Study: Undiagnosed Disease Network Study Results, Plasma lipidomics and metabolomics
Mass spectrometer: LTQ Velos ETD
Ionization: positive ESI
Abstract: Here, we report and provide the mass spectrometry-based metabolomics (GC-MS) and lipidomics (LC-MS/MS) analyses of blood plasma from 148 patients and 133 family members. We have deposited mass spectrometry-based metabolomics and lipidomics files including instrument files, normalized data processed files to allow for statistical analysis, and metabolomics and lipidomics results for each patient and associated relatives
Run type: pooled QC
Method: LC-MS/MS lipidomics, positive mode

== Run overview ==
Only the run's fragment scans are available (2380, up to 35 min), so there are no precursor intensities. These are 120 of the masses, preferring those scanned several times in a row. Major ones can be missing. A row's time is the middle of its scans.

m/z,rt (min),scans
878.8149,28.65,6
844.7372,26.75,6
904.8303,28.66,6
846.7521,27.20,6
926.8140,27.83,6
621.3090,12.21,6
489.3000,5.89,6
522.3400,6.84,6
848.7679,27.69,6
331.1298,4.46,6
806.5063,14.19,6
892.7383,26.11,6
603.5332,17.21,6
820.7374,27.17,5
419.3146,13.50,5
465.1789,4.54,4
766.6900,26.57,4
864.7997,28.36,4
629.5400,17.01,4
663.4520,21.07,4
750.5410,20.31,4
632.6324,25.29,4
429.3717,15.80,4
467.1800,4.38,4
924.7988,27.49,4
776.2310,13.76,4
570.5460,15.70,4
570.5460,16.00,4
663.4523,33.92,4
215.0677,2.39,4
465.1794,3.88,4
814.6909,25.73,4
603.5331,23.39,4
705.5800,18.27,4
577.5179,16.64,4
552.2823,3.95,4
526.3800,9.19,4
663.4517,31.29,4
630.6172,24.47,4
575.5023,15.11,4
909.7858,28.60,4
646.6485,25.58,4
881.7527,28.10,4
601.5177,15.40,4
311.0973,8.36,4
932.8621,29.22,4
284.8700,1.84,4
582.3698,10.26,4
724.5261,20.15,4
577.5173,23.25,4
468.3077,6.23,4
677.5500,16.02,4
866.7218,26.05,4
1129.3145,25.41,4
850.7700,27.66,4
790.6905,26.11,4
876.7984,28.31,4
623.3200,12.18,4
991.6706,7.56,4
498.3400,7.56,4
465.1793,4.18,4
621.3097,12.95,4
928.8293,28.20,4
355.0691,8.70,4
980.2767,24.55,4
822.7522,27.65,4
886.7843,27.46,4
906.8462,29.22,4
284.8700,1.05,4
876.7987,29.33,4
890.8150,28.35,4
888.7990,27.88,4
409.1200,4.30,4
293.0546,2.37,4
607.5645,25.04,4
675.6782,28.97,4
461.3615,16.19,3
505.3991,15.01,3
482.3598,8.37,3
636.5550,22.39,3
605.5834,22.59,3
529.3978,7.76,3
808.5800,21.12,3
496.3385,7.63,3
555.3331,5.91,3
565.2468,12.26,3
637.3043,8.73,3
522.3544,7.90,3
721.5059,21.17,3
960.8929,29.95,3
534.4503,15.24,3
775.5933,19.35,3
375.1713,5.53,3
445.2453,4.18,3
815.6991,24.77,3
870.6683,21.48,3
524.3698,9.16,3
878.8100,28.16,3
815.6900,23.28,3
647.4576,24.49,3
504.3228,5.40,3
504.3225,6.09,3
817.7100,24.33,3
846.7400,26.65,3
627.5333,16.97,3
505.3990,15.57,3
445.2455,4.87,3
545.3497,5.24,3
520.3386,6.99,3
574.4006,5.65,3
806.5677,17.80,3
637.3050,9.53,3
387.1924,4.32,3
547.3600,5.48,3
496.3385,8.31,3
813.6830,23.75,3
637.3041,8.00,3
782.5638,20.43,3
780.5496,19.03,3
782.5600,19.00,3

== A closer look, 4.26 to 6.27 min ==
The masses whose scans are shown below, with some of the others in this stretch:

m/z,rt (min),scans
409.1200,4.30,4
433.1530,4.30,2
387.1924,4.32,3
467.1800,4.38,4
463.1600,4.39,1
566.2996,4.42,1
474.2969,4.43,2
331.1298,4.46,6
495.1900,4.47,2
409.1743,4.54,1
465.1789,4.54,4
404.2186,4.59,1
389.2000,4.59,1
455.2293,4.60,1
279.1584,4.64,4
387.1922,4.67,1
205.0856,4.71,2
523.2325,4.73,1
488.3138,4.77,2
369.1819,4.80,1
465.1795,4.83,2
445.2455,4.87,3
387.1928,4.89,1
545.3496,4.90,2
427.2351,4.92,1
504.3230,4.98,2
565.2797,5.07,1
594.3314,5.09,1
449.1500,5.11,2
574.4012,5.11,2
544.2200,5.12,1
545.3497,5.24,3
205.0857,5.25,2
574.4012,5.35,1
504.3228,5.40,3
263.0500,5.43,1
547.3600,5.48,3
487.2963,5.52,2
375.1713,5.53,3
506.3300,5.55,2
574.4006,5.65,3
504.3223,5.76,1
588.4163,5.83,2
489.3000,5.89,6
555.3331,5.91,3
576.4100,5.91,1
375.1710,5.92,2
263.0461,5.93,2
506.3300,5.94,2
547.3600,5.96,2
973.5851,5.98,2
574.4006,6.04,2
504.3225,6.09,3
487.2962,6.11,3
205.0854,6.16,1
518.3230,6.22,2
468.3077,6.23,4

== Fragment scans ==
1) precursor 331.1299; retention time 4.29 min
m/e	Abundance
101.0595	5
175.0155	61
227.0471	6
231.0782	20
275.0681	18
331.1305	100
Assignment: Ion formula probably C15H24O6P+. Confidence 0.50.
Structure candidates for C15H23O6P [M+H]+, most likely first:
- CCCCOP(=O)(OCC1(CO)COC1)Oc1ccccc1 (in silico), p=0.15
- none of these, p=0.85
Annotated peaks:
- 101.0595 C5H9O2+
- 175.0155 C6H8O4P+
- 227.0471 C10H12O4P+
- 231.0782 C10H16O4P+
- 275.0681 C11H16O6P+ (loss of C4H8)
- 331.1305 C15H24O6P+ (precursor)

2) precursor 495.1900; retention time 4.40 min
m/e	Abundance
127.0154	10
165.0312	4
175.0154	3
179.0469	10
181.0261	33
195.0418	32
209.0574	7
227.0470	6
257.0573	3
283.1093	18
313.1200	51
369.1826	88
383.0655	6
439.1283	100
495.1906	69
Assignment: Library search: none. Ranked ion formulas (unconfirmed): C21H37O9P2+ 0.82. The first would be C21H36O9P2 as [M+H]+. If C21H37O9P2+: peaks explained: 439.1283 C17H29O9P2+, 383.0655 C13H21O9P2+, 369.1826 C19H30O5P+, 313.1200 C15H22O5P+, 283.1093 C14H20O4P+, 227.0470 C10H12O4P+, 209.0574 C7H14O5P+, 195.0418 C6H12O5P+, 181.0261 C5H10O5P+, 179.0469 C6H12O4P+, 127.0154 C2H8O4P+. Neutral losses: C4H8 to 439.1283.

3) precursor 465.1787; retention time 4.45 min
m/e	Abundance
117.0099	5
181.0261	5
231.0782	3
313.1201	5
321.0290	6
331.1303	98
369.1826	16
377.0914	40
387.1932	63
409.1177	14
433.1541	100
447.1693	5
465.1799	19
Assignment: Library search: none. Ranked ion formulas (unconfirmed): C20H35O8P2+ 0.66. The first would be C20H34O8P2 as [M+H]+. If C20H35O8P2+: assigned ions: 447.1693 C20H33O7P2+, 433.1541 C19H31O7P2+, 409.1177 C16H27O8P2+, 377.0914 C15H23O7P2+, 369.1826 C19H30O5P+, 321.0290 C11H15O7P2+, 313.1201 C15H22O5P+, 181.0261 C5H10O5P+. Neutral losses: CH4O to 433.1541, C4H8 to 409.1177.

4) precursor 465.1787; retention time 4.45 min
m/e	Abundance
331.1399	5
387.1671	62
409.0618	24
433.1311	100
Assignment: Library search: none. Ranked ion formulas (unconfirmed): C21H29N4O6S+ 0.25.

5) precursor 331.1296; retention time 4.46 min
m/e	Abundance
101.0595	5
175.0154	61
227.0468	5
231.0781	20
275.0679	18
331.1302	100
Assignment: Ion formula probably C15H24O6P+. Confidence 0.50.
Structure candidates for C15H23O6P [M+H]+, most likely first:
- CCCCOP(=O)(OCC1(CO)COC1)Oc1ccccc1 (in silico), p=0.15
- none of these, p=0.85
Annotated peaks:
- 101.0595 C5H9O2+
- 175.0154 C6H8O4P+
- 227.0468 C10H12O4P+
- 231.0781 C10H16O4P+
- 275.0679 C11H16O6P+ (loss of C4H8)
- 331.1302 C15H24O6P+ (precursor)

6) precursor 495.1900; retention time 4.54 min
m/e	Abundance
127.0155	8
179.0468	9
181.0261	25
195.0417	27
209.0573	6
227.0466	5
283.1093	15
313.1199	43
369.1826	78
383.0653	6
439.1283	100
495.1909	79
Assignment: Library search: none. Ranked ion formulas (unconfirmed): C21H37O9P2+ 0.82. The first would be C21H36O9P2 as [M+H]+. If C21H37O9P2+: fragment formulas: 439.1283 C17H29O9P2+, 383.0653 C13H21O9P2+, 369.1826 C19H30O5P+, 313.1199 C15H22O5P+, 283.1093 C14H20O4P+, 227.0466 C10H12O4P+, 209.0573 C7H14O5P+, 195.0417 C6H12O5P+, 181.0261 C5H10O5P+, 179.0468 C6H12O4P+, 127.0155 C2H8O4P+. Neutral losses: C4H8 to 439.1283.

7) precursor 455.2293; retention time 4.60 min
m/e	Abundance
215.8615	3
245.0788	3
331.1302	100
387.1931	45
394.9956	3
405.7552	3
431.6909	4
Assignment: Ion formula probably C25H27N8O+. A better scan would help confirm this. Confidence 0.69.
Annotated peaks:
- 331.1302 C18H15N6O+
- 387.1931 C22H23N6O+ (loss of C3H4N2)

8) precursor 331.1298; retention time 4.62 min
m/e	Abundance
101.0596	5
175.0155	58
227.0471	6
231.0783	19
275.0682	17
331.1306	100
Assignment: Ion formula probably C15H24O6P+. Confidence 0.50.
Structure candidates for C15H23O6P [M+H]+, most likely first:
- CCCCOP(=O)(OCC1(CO)COC1)Oc1ccccc1 (in silico), p=0.15
- none of these, p=0.85
Annotated peaks:
- 101.0596 C5H9O2+
- 175.0155 C6H8O4P+
- 227.0471 C10H12O4P+
- 231.0783 C10H16O4P+
- 275.0682 C11H16O6P+ (loss of C4H8)
- 331.1306 C15H24O6P+ (precursor)

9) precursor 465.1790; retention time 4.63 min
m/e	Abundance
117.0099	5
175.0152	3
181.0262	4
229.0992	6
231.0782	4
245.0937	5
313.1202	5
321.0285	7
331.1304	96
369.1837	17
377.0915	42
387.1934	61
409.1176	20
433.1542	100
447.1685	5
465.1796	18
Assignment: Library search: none. Ranked ion formulas (unconfirmed): C20H35O8P2+ 0.63. The first would be C20H34O8P2 as [M+H]+. If C20H35O8P2+: peaks explained: 447.1685 C20H33O7P2+, 433.1542 C19H31O7P2+, 409.1176 C16H27O8P2+, 377.0915 C15H23O7P2+, 369.1837 C19H30O5P+, 321.0285 C11H15O7P2+, 313.1202 C15H22O5P+, 245.0937 C11H18O4P+, 229.0992 C11H18O3P+, 181.0262 C5H10O5P+. Neutral losses: CH4O to 433.1542, C4H8 to 409.1176.

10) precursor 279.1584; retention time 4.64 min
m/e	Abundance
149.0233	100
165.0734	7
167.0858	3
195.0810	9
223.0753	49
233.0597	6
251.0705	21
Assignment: Ion C16H23O4+, likely [M+H]+ of C16H22O4; structure open. Confidence 0.86.
Structure candidates for C16H22O4 [M+H]+, most likely first:
- Dibutyl phthalate, CCCCOC(=O)c1ccccc1C(=O)OCCCC, p=0.11
- Diisobutyl phthalate, CC(C)COC(=O)c1ccccc1C(=O)OCC(C)C, p=0.06
- Octyl hydrogen phthalate, CCCCCCCCOC(=O)c1ccccc1C(=O)O, p=0.04
- none of these, p=0.79
Annotated peaks:
- 149.0233 C8H5O3+
- 195.0810 C14H11O+

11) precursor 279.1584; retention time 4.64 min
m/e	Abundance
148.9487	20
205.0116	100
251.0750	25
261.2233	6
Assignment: Ion formula probably C16H23O4+. Much of the strong signal is not assigned to this ion.

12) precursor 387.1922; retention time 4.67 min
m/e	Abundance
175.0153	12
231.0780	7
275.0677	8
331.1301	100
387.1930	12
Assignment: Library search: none. Ranked ion formulas (unconfirmed): C19H32O6P+ 0.58; C24H28NaO3+ 0.09. If C19H32O6P+: peaks explained: 331.1301 C15H24O6P+, 275.0677 C11H16O6P+, 231.0780 C10H16O4P+, 175.0153 C6H8O4P+. Neutral losses: C4H8 to 331.1301.

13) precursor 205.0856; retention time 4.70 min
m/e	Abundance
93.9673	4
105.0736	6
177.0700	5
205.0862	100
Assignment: Ion formula probably C12H13O3+. A better scan would help confirm this.

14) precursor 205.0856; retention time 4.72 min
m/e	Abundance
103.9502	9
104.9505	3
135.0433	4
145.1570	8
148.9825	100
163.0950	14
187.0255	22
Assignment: Composition C12H13O3+; not identified further. Possibly formed in the source. Much of the strong signal is not assigned to this ion.

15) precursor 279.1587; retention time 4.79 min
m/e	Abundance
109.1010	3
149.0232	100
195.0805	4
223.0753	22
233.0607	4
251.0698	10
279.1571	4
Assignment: Ion C16H23O4+, likely [M+H]+ of C16H22O4; structure open. A better scan would help confirm this. Confidence 0.83.
Structure candidates for C16H22O4 [M+H]+, most likely first:
- Dibutyl phthalate, CCCCOC(=O)c1ccccc1C(=O)OCCCC, p=0.15
- Diisobutyl phthalate, CC(C)COC(=O)c1ccccc1C(=O)OCC(C)C, p=0.07
- Octyl hydrogen phthalate, CCCCCCCCOC(=O)c1ccccc1C(=O)O, p=0.05
- none of these, p=0.73
Annotated peaks:
- 149.0232 C8H5O3+
- 195.0805 C14H11O+
- 279.1571 C16H23O4+ (precursor)

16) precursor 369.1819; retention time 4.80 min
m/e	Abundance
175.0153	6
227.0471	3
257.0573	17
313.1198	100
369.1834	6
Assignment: Ion formula probably C21H25N2O4+. A better scan would help confirm this.

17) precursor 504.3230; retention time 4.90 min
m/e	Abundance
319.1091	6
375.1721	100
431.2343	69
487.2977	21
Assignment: Ion formula probably C29H47NO4P+. Confidence 0.59.
Structure candidates for C29H43O4P [M+NH4]+, most likely first:
- CC(C)(C)c1cc2c(c(C(C)(C)C)c1)OP(=O)(O)Oc1c(cc(C(C)(C)C)cc1C(C)(C)C)C2, p=0.47
- none of these, p=0.53
Annotated peaks:
- 319.1091 C17H20O4P+
- 375.1721 C21H28O4P+
- 431.2343 C25H36O4P+ (loss of C4H11N)
- 487.2977 C29H44O4P+ (loss of NH3)

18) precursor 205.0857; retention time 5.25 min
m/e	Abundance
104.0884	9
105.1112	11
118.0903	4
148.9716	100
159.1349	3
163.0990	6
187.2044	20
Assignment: Ion formula probably C12H13O3+. A better scan would help confirm this. Much of the strong signal is not assigned to this ion.

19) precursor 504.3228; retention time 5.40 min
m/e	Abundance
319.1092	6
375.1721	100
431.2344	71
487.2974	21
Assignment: Ion formula probably C29H47NO4P+. Confidence 0.59.
Structure candidates for C29H43O4P [M+NH4]+, most likely first:
- CC(C)(C)c1cc2c(c(C(C)(C)C)c1)OP(=O)(O)Oc1c(cc(C(C)(C)C)cc1C(C)(C)C)C2, p=0.47
- none of these, p=0.53
Annotated peaks:
- 319.1092 C17H20O4P+
- 375.1721 C21H28O4P+
- 431.2344 C25H36O4P+ (loss of C4H11N)
- 487.2974 C29H44O4P+ (loss of NH3)

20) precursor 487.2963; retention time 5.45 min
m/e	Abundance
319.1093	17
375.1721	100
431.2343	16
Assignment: Tentatively CC(C)(C)c1cc2c(c(C(C)(C)C)c1)OP(=O)(O)Oc1c(cc(C(C)(C)C)cc1C(C)(C)C)C2 (C29H43O4P, [M+H]+). Confidence 0.53.
Structure candidates for C29H43O4P [M+H]+, most likely first:
- CC(C)(C)c1cc2c(c(C(C)(C)C)c1)OP(=O)(O)Oc1c(cc(C(C)(C)C)cc1C(C)(C)C)C2, p=0.53
- CC(C)(C)c1ccc2c(C(C)(C)C)c1Cc1c(C(C)(C)C)ccc(c1C(C)(C)C)OP(=O)(O)O2, p=0.04
- COP1(=O)Oc2c(cc(C(C)(C)C)cc2C(C)(C)C)-c2cc(C(C)(C)C)cc(C(C)(C)C)c2O1, p=0.04
- CC(C)(C)c1cc2c(c(C(C)(C)C)c1)Cc1c(cc(C(C)(C)C)cc1C(C)(C)C)OP(=O)(O)O2, p=0.04
- none of these, p=0.35
Annotated peaks:
- 319.1093 C17H20O4P+
- 375.1721 C21H28O4P+
- 431.2343 C25H36O4P+ (loss of C4H8)

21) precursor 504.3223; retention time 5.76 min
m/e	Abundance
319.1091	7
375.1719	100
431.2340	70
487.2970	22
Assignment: Ion formula probably C29H47NO4P+. Confidence 0.59.
Structure candidates for C29H43O4P [M+NH4]+, most likely first:
- CC(C)(C)c1cc2c(c(C(C)(C)C)c1)OP(=O)(O)Oc1c(cc(C(C)(C)C)cc1C(C)(C)C)C2, p=0.47
- none of these, p=0.53
Annotated peaks:
- 319.1091 C17H20O4P+
- 375.1719 C21H28O4P+
- 431.2340 C25H36O4P+ (loss of C4H11N)
- 487.2970 C29H44O4P+ (loss of NH3)

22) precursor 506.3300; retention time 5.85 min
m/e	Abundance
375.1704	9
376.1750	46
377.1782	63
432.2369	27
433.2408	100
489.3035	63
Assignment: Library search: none. Formula: undetermined. Neutral losses: NH3 to 489.3035.

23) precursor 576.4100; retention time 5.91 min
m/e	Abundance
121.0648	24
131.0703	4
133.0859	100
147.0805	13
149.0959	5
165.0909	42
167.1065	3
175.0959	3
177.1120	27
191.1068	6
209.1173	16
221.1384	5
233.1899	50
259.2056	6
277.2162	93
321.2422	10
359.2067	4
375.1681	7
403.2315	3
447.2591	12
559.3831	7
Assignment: Tentatively Anapoe-X-114, CC(C)(C)CC(C)(C)c1ccc(OCCOCCOCCOCCOCCOCCOCCOCCO)cc1 (C30H54O9, [M+NH4]+). Confidence 0.61. Likely class: Benzene and substituted derivatives.
Structure candidates for C30H54O9 [M+NH4]+, most likely first:
- Anapoe-X-114, CC(C)(C)CC(C)(C)c1ccc(OCCOCCOCCOCCOCCOCCOCCOCCO)cc1, p=0.61
- none of these, p=0.39
Annotated peaks:
- 121.0648 C8H9O+
- 131.0703 C6H11O3+
- 133.0859 C6H13O3+
- 147.0805 C10H11O+
- 149.0959 C10H13O+
- 165.0909 C10H13O2+
- 177.1120 C8H17O4+
- 191.1068 C12H15O2+
- 209.1173 C12H17O3+
- 221.1384 C10H21O5+
- 233.1899 C16H25O+
- 259.2056 C18H27O+
- 277.2162 C18H29O2+
- 447.2591 C22H39O9+
- 559.3831 C30H55O9+ (loss of NH3)

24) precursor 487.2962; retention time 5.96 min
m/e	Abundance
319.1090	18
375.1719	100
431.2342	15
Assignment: Tentatively CC(C)(C)c1cc2c(c(C(C)(C)C)c1)OP(=O)(O)Oc1c(cc(C(C)(C)C)cc1C(C)(C)C)C2 (C29H43O4P, [M+H]+). Confidence 0.54.
Structure candidates for C29H43O4P [M+H]+, most likely first:
- CC(C)(C)c1cc2c(c(C(C)(C)C)c1)OP(=O)(O)Oc1c(cc(C(C)(C)C)cc1C(C)(C)C)C2, p=0.54
- CC(C)(C)c1ccc2c(C(C)(C)C)c1Cc1c(C(C)(C)C)ccc(c1C(C)(C)C)OP(=O)(O)O2, p=0.04
- COP1(=O)Oc2c(cc(C(C)(C)C)cc2C(C)(C)C)-c2cc(C(C)(C)C)cc(C(C)(C)C)c2O1, p=0.04
- CC(C)(C)c1cc2c(c(C(C)(C)C)c1)Cc1c(cc(C(C)(C)C)cc1C(C)(C)C)OP(=O)(O)O2, p=0.04
- none of these, p=0.34
Annotated peaks:
- 319.1090 C17H20O4P+
- 375.1719 C21H28O4P+
- 431.2342 C25H36O4P+ (loss of C4H8)

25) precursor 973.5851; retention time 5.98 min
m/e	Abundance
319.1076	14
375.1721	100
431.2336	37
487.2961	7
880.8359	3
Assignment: Ion formula probably C58H87O8P2+. Confidence 0.83.
Annotated peaks:
- 319.1076 C10H25O7P2+
- 375.1721 C21H28O4P+

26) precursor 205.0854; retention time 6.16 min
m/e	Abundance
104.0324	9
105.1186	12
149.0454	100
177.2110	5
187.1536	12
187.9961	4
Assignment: Ion formula probably C12H13O3+. A better scan would help confirm this. Much of the strong signal is not assigned to this ion.

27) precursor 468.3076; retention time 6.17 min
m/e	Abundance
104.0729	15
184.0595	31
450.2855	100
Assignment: Ion formula probably C22H47NO7P+. Much of the strong signal is not assigned to this ion.

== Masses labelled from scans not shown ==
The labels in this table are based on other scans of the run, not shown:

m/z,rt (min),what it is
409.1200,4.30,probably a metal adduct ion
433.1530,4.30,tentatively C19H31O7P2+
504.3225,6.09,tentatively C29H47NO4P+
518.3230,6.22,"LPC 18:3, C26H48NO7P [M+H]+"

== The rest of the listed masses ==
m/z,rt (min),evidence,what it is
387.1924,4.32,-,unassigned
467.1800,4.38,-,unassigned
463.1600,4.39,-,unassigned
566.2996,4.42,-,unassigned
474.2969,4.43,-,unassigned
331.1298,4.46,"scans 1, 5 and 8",tentatively C15H24O6P+
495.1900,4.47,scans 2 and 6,unassigned
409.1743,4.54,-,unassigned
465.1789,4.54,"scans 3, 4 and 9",unassigned
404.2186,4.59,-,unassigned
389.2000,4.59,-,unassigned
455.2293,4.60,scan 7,tentatively C25H27N8O+
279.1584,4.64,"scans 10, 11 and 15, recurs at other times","probably C16H22O4 [M+H]+ (perhaps background, or a peak's tail)"
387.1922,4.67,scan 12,unassigned
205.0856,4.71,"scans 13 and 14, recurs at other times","tentatively C12H13O3+ (perhaps background, or a peak's tail)"
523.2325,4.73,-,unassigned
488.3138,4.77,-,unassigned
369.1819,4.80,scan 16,tentatively C21H25N2O4+
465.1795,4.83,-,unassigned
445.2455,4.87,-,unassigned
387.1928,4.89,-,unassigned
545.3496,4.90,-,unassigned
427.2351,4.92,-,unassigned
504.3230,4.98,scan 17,tentatively C29H47NO4P+
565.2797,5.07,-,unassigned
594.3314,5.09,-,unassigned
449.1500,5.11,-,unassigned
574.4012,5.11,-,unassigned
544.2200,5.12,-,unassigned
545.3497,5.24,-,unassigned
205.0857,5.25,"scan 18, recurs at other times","tentatively C12H13O3+ (the spectrum may be mixed) (perhaps background, or a peak's tail)"
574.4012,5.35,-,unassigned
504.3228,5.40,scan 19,tentatively C29H47NO4P+
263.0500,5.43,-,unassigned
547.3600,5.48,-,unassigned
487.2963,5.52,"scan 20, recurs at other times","tentatively CC(C)(C)c1cc2c(c(C(C)(C)C)c1)OP(=O)(O)Oc1c(cc(C(C)(C)C)cc1C(C)(C)C)C2, C29H43O4P [M+H]+, usually a lab contaminant (perhaps background, or a peak's tail)"
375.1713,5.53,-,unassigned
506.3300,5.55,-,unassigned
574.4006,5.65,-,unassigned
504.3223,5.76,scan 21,tentatively C29H47NO4P+
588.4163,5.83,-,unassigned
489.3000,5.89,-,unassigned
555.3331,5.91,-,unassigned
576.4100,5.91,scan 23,"tentatively Anapoe-X-114, C30H54O9 [M+NH4]+, usually a lab contaminant"
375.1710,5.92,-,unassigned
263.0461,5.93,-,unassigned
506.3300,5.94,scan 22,unassigned
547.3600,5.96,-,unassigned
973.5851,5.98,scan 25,tentatively C58H87O8P2+
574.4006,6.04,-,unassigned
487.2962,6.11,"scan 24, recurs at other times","tentatively CC(C)(C)c1cc2c(c(C(C)(C)C)c1)OP(=O)(O)Oc1c(cc(C(C)(C)C)cc1C(C)(C)C)C2, C29H43O4P [M+H]+, usually a lab contaminant (perhaps background, or a peak's tail)"
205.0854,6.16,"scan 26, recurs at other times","tentatively C12H13O3+ (the spectrum may be mixed) (perhaps background, or a peak's tail)"
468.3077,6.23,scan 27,tentatively C22H47NO7P+ (the spectrum may be mixed)